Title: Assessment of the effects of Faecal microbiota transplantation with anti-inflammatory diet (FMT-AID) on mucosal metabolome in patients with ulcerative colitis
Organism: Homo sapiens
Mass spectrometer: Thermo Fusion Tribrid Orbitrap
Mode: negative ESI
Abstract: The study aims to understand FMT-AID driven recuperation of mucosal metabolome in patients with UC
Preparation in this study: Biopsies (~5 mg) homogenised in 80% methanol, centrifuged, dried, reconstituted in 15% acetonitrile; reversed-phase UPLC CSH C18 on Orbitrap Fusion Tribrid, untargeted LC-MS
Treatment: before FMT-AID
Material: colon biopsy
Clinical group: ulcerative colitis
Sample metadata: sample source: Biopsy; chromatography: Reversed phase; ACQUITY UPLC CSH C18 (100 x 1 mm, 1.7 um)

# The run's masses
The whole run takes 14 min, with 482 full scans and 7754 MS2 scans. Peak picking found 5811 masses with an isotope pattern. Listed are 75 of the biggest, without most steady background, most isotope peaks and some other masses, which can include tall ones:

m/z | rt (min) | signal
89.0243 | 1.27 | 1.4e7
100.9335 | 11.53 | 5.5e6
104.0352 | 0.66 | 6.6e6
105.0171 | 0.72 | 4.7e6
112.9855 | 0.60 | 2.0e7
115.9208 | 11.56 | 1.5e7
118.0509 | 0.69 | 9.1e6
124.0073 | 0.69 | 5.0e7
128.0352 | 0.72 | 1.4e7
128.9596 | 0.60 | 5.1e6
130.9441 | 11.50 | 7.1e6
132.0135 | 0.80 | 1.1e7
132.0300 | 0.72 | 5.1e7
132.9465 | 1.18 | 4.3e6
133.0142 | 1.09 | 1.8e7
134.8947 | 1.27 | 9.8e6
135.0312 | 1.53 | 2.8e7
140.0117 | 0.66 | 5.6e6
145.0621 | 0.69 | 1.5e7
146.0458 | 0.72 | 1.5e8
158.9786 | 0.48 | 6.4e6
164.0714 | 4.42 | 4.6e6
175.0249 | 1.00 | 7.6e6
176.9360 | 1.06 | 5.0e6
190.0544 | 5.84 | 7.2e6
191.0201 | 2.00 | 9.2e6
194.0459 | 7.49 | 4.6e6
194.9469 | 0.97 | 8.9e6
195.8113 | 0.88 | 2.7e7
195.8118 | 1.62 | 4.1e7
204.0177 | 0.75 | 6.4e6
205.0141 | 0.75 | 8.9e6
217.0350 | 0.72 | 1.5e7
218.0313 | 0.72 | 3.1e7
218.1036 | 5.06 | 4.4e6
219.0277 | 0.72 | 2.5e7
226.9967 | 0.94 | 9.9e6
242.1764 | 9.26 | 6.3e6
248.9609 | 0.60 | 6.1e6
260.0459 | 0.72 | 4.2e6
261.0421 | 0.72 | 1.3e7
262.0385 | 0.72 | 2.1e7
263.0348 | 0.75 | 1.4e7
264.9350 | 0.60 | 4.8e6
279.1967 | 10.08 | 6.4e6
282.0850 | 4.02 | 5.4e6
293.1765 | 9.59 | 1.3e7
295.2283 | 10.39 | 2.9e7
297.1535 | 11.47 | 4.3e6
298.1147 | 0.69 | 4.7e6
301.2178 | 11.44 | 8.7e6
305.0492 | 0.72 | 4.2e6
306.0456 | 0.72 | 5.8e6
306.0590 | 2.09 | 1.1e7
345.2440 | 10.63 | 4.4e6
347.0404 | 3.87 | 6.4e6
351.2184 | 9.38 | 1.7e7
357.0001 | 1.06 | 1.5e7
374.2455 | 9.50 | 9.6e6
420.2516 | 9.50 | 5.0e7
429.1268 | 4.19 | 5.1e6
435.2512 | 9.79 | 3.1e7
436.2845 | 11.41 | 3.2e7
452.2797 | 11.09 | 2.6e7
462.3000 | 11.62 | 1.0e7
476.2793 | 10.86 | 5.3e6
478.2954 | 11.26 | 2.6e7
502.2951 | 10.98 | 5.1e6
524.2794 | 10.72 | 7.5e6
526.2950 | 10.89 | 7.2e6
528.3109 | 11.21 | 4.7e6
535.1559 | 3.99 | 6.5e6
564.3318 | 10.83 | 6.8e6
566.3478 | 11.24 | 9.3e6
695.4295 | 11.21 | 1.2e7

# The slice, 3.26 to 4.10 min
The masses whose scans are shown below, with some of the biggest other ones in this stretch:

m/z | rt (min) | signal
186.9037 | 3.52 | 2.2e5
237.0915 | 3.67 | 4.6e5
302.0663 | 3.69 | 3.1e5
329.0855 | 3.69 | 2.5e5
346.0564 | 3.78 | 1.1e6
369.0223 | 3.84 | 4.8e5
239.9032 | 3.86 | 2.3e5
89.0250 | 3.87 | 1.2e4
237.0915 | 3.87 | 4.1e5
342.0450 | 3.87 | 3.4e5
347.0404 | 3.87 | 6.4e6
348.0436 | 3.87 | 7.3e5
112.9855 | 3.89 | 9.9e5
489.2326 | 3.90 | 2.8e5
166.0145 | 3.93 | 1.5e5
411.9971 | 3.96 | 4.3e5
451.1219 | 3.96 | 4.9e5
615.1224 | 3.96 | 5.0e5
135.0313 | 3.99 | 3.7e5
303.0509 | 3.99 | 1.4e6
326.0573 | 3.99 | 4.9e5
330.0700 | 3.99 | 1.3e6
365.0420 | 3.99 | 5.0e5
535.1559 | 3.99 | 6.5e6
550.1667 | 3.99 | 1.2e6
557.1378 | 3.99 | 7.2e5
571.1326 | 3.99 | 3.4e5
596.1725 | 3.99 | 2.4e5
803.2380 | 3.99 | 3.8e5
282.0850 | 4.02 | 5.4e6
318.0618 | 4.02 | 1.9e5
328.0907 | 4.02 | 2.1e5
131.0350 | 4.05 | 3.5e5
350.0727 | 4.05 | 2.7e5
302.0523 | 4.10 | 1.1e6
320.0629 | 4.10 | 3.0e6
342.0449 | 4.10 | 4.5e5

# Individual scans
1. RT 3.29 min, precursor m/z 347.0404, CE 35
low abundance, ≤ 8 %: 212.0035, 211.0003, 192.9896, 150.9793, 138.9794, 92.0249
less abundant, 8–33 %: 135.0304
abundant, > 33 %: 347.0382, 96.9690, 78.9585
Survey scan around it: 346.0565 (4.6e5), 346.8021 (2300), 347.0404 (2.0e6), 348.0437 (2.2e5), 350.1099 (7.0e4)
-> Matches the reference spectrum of Inosine-5'-monophosphate. Formula C10H13N4O8P, ion [M-H]-, structure c1nc2c(=O)[nH]cnc2n1C1OC(COP(=O)(O)O)C(O)C1O. Isomers are not excluded.
Peak assignments:
78.9585: O3P- metaphosphate
92.0249: C4H2N3-
96.9690: H2O4P- dihydrogen phosphate
135.0304: C5H3N4O- from *n1cnc2c(=O)[nH]cnc21
138.9794: C2H4O5P-
150.9793: C3H4O5P- (C7H8N4O3 lost)
192.9896: C5H6O6P- (C5H6N4O2 lost)
211.0003: C5H8O7P- from *C1OC(COP(=O)(O)O)C(O)C1O
347.0382: C10H12N4O8P- (precursor)

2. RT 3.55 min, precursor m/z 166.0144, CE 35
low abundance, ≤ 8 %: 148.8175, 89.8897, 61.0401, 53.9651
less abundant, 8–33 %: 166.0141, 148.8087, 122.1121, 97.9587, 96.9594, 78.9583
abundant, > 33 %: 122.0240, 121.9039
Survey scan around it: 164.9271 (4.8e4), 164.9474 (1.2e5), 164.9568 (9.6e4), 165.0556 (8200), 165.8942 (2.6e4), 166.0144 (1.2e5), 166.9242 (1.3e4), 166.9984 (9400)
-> Ion C7H4NO4-, likely [M-H]- of C7H5NO4; structure open. Some main peaks are unassigned, so the spectrum may be mixed.

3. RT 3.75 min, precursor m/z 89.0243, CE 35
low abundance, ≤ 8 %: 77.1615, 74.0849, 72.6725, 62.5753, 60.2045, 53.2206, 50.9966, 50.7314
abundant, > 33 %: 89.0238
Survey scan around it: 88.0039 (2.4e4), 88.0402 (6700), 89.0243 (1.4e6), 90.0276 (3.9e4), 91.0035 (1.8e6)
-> Tentative composition C3H5O3-. This scan alone may not settle the call.

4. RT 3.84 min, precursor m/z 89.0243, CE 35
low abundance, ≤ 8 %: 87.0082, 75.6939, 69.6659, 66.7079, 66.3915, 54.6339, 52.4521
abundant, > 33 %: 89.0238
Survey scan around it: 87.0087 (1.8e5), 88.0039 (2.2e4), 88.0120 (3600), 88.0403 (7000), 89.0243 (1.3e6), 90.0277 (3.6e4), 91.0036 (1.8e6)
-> The ion is C3H5O3-. This scan alone may not settle the call.

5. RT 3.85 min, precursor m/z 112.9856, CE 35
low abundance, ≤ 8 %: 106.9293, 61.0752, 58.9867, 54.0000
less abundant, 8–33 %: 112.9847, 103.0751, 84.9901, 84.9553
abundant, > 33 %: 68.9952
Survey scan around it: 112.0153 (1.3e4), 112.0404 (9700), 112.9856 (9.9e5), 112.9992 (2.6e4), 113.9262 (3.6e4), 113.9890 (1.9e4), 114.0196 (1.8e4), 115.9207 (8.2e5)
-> The ion is C2F3O2-. Likely class: Carboxylic acids and derivatives. This scan alone may not settle the call.
Peak assignments:
68.9952: CF3- (CO2 lost)
84.9901: CF3O- (CO lost)
112.9847: C2F3O2- (precursor)

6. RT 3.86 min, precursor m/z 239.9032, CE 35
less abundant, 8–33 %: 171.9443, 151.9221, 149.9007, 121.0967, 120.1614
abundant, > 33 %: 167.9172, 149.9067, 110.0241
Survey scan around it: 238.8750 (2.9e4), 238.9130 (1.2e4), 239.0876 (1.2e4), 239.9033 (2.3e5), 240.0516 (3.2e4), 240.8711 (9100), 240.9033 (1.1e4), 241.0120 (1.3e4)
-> Reads as inorganic or metal-containing ion. This scan alone may not settle the call.

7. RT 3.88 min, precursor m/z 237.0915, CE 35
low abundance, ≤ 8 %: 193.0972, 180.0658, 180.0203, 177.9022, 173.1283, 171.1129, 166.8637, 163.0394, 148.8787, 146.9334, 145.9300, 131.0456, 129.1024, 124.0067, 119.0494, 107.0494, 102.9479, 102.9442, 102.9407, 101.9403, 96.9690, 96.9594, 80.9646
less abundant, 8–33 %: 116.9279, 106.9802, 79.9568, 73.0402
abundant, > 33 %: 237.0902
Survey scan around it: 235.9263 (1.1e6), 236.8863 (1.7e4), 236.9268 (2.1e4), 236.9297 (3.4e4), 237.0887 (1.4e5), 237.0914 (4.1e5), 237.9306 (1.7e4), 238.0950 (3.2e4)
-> Ion C8H17N2O4S-, likely [M-H]- of C8H18N2O4S; structure open. Likely class: Carboxylic acids and derivatives.
Peak assignments:
73.0402: C2H5N2O- (C6H12O3S lost)
80.9646: HO3S- (C8H16N2O lost)
106.9802: C2H3O3S- (C6H14N2O lost)
119.0494: C8H7O-
124.0067: C2H6NO3S- (C6H11NO lost)
129.1024: C6H13N2O- (C2H4O3S lost)
131.0456: C4H7N2O3- (C4H10OS lost)
171.1129: C8H15N2O2- (H2O2S lost)
173.1283: C8H17N2O2- (O2S lost)
237.0902: C8H17N2O4S- (precursor)

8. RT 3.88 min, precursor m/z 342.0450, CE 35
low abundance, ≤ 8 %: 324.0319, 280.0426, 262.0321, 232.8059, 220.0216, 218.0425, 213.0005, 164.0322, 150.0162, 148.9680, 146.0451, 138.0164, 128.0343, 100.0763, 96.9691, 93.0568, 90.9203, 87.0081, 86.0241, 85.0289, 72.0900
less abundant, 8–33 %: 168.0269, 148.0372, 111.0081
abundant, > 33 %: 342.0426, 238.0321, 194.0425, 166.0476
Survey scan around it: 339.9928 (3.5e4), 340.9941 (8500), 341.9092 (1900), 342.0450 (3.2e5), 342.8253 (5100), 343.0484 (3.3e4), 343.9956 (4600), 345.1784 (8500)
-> Ion C11H13NNaO10-, likely [M+Na-2H]- of C11H15NO10; structure open. This ion alone may not settle the call.
Peak assignments:
111.0081: C5H3O3-
148.0372: C6H7NNaO2- (C5H6O8 lost)
166.0476: C6H9NNaO3- (C5H4O7 lost)
168.0269: C5H7NNaO4- (C6H6O6 lost)
194.0425: C7H9NNaO4- (C4H4O6 lost)
213.0005: C6H6NaO7- (C5H7NO3 lost)
220.0216: C8H7NNaO5- (C3H6O5 lost)
238.0321: C8H9NNaO6- (C3H4O4 lost)
342.0426: C11H13NNaO10- (precursor)

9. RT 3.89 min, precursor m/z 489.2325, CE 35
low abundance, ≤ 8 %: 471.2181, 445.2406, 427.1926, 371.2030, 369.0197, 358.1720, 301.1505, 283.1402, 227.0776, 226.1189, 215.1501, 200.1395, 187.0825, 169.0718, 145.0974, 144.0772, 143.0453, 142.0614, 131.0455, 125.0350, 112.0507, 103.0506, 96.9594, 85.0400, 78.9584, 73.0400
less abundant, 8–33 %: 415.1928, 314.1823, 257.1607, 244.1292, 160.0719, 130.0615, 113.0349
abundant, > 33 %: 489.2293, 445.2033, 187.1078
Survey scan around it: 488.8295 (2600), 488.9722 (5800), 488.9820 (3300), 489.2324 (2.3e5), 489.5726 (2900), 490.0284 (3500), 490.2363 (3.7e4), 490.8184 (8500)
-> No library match. Formula: undetermined.

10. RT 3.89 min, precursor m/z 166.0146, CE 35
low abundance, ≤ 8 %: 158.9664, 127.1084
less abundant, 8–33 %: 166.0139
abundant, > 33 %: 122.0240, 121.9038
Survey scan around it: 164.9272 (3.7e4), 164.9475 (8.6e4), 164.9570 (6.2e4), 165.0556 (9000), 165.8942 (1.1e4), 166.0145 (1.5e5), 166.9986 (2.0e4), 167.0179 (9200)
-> Ion C7H4NO4-, likely [M-H]- of C7H5NO4; structure open.
Peak assignments:
122.0240: C6H4NO2- (CO2 lost)
166.0139: C7H4NO4- (precursor)
Possible structures for C7H5NO4 [M-H]- (probability):
4-Nitrobenzoic acid, O=C(O)c1ccc([N+](=O)[O-])cc1: 0.34
Lutidinic acid, O=C(O)c1ccnc(C(=O)O)c1: 0.10
Dinicotinic acid, O=C(O)c1cncc(C(=O)O)c1: 0.07
other: 0.49

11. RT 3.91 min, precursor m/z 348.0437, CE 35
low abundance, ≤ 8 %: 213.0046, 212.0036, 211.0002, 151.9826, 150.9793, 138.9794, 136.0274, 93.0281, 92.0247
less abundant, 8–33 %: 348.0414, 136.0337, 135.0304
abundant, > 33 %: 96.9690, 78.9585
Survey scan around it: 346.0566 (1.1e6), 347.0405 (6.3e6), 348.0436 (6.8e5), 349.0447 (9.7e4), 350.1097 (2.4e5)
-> Likely Inosine-5'-monophosphate, O=c1nc[nH]c2c1ncn2C1OC(COP(=O)(O)O)C(O)C1O (C10H13N4O8P, [M-H]-). What was isolated is the M+1 isotope of that ion.

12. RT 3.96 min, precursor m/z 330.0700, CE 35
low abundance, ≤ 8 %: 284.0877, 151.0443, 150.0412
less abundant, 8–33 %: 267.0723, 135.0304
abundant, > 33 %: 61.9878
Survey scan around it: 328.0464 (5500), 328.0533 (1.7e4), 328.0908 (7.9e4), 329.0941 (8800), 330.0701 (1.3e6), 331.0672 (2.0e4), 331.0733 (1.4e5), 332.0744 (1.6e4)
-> Precursor ion composition C10H12N5O8-; no structure assigned.
Peak assignments:
135.0304: C5H3N4O- (C5H9NO7 lost)

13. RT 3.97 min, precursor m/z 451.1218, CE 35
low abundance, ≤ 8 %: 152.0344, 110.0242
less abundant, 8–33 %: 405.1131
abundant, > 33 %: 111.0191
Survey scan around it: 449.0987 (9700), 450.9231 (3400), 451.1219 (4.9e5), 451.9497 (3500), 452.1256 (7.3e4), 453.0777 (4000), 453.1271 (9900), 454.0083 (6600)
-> The ion is C16H23N2O13-. Likely class: Pyrimidine nucleosides.
Peak assignments:
111.0191: C4H3N2O2-
405.1131: C15H21N2O11- (CH2O2 lost)

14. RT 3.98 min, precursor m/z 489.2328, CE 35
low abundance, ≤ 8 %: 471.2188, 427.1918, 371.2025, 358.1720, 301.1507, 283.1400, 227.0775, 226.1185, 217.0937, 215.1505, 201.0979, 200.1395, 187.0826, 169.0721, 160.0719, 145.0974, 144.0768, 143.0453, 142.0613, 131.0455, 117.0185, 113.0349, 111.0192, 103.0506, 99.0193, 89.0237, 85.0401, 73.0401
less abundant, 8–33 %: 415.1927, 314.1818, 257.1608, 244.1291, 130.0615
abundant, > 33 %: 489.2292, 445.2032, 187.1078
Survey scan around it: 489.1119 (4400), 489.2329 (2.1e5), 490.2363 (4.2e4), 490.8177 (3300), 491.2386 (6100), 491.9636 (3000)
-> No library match. Formula: undetermined.

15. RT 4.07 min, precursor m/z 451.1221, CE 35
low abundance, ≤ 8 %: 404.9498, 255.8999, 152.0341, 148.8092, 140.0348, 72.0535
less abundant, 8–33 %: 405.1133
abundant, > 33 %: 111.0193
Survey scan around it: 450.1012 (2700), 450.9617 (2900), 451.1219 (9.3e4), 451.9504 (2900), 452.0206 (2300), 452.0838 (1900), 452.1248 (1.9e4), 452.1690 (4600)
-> The ion is C16H23N2O13-. Likely class: Pyrimidine nucleosides.
Peak assignments:
111.0193: C4H3N2O2-
405.1133: C15H21N2O11- (CH2O2 lost)

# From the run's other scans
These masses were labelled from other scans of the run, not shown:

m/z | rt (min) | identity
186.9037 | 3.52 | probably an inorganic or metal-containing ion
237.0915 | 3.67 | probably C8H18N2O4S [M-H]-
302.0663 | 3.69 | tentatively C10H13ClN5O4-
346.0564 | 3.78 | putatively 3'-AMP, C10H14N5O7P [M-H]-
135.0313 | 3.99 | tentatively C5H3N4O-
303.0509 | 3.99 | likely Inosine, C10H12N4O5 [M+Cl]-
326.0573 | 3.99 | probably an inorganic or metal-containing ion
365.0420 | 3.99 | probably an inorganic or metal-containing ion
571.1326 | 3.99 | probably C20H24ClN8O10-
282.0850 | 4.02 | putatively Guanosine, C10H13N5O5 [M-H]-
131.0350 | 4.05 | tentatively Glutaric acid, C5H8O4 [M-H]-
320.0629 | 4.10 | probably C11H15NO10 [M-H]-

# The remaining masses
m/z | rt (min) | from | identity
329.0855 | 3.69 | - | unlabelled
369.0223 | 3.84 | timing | probably [M+Na-2H]- of the molecule that gives 347.0404 (putatively Inosine-5'-monophosphate)
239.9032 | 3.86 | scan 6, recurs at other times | probably an inorganic or metal-containing ion (perhaps background, or a peak's tail)
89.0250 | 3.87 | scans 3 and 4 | tentatively C3H5O3-
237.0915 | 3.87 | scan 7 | probably C8H18N2O4S [M-H]-
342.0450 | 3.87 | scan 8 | probably C11H15NO10 [M+Na-2H]-
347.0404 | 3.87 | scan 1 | putatively Inosine-5'-monophosphate, C10H13N4O8P [M-H]-
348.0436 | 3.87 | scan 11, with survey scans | probably an isotope peak of 347.0404
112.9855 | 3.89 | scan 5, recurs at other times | probably C2F3O2- (perhaps background, or a peak's tail)
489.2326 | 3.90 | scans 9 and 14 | unlabelled
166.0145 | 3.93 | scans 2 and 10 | probably C7H5NO4 [M-H]- (the spectrum may be mixed)
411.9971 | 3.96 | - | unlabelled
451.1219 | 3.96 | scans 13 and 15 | C16H23N2O13-
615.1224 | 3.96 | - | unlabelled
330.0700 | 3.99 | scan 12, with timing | probably [M+NO3]- of the molecule that gives 303.0509 (likely Inosine)
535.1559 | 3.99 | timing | probably [2M-H]- of the molecule that gives 303.0509 (likely Inosine)
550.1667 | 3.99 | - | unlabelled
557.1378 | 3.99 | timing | probably [2M+Na-2H]- of the molecule that gives 303.0509 (likely Inosine)
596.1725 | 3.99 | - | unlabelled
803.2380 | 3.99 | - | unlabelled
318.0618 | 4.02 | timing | probably [M+Cl]- of the molecule that gives 282.0850 (putatively Guanosine)
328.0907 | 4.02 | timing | probably [M+HCOO]- of the molecule that gives 282.0850 (putatively Guanosine)
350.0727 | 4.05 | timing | probably [M-H+HCOONa]- of the molecule that gives 282.0850 (putatively Guanosine)
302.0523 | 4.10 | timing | probably [M-H-H2O]- of the molecule that gives 320.0629 (C11H15NO10)
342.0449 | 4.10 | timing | probably [M+Na-2H]- of the molecule that gives 320.0629 (C11H15NO10)

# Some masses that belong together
- At 3.87 min, 2 masses probably come from one molecule, putatively Inosine-5'-monophosphate (C10H13N4O8P): 347.0404 [M-H]- and 369.0223 [M+Na-2H]-.
- At 3.99 min, 4 masses probably come from one molecule, likely Inosine (C10H12N4O5): 303.0509 [M+Cl]-, 330.0700 [M+NO3]-, 535.1559 [2M-H]- and 557.1378 [2M+Na-2H]-.
- At 4.02 min, 4 masses probably come from one molecule, putatively Guanosine (C10H13N5O5): 282.0850 [M-H]-, 328.0907 [M+HCOO]-, 318.0618 [M+Cl]- and 350.0727 [M-H+HCOONa]-.
- At 4.10 min, 3 masses probably come from one molecule, C11H15NO10: 320.0629 [M-H]-, 342.0449 [M+Na-2H]- and 302.0523 [M-H-H2O]-.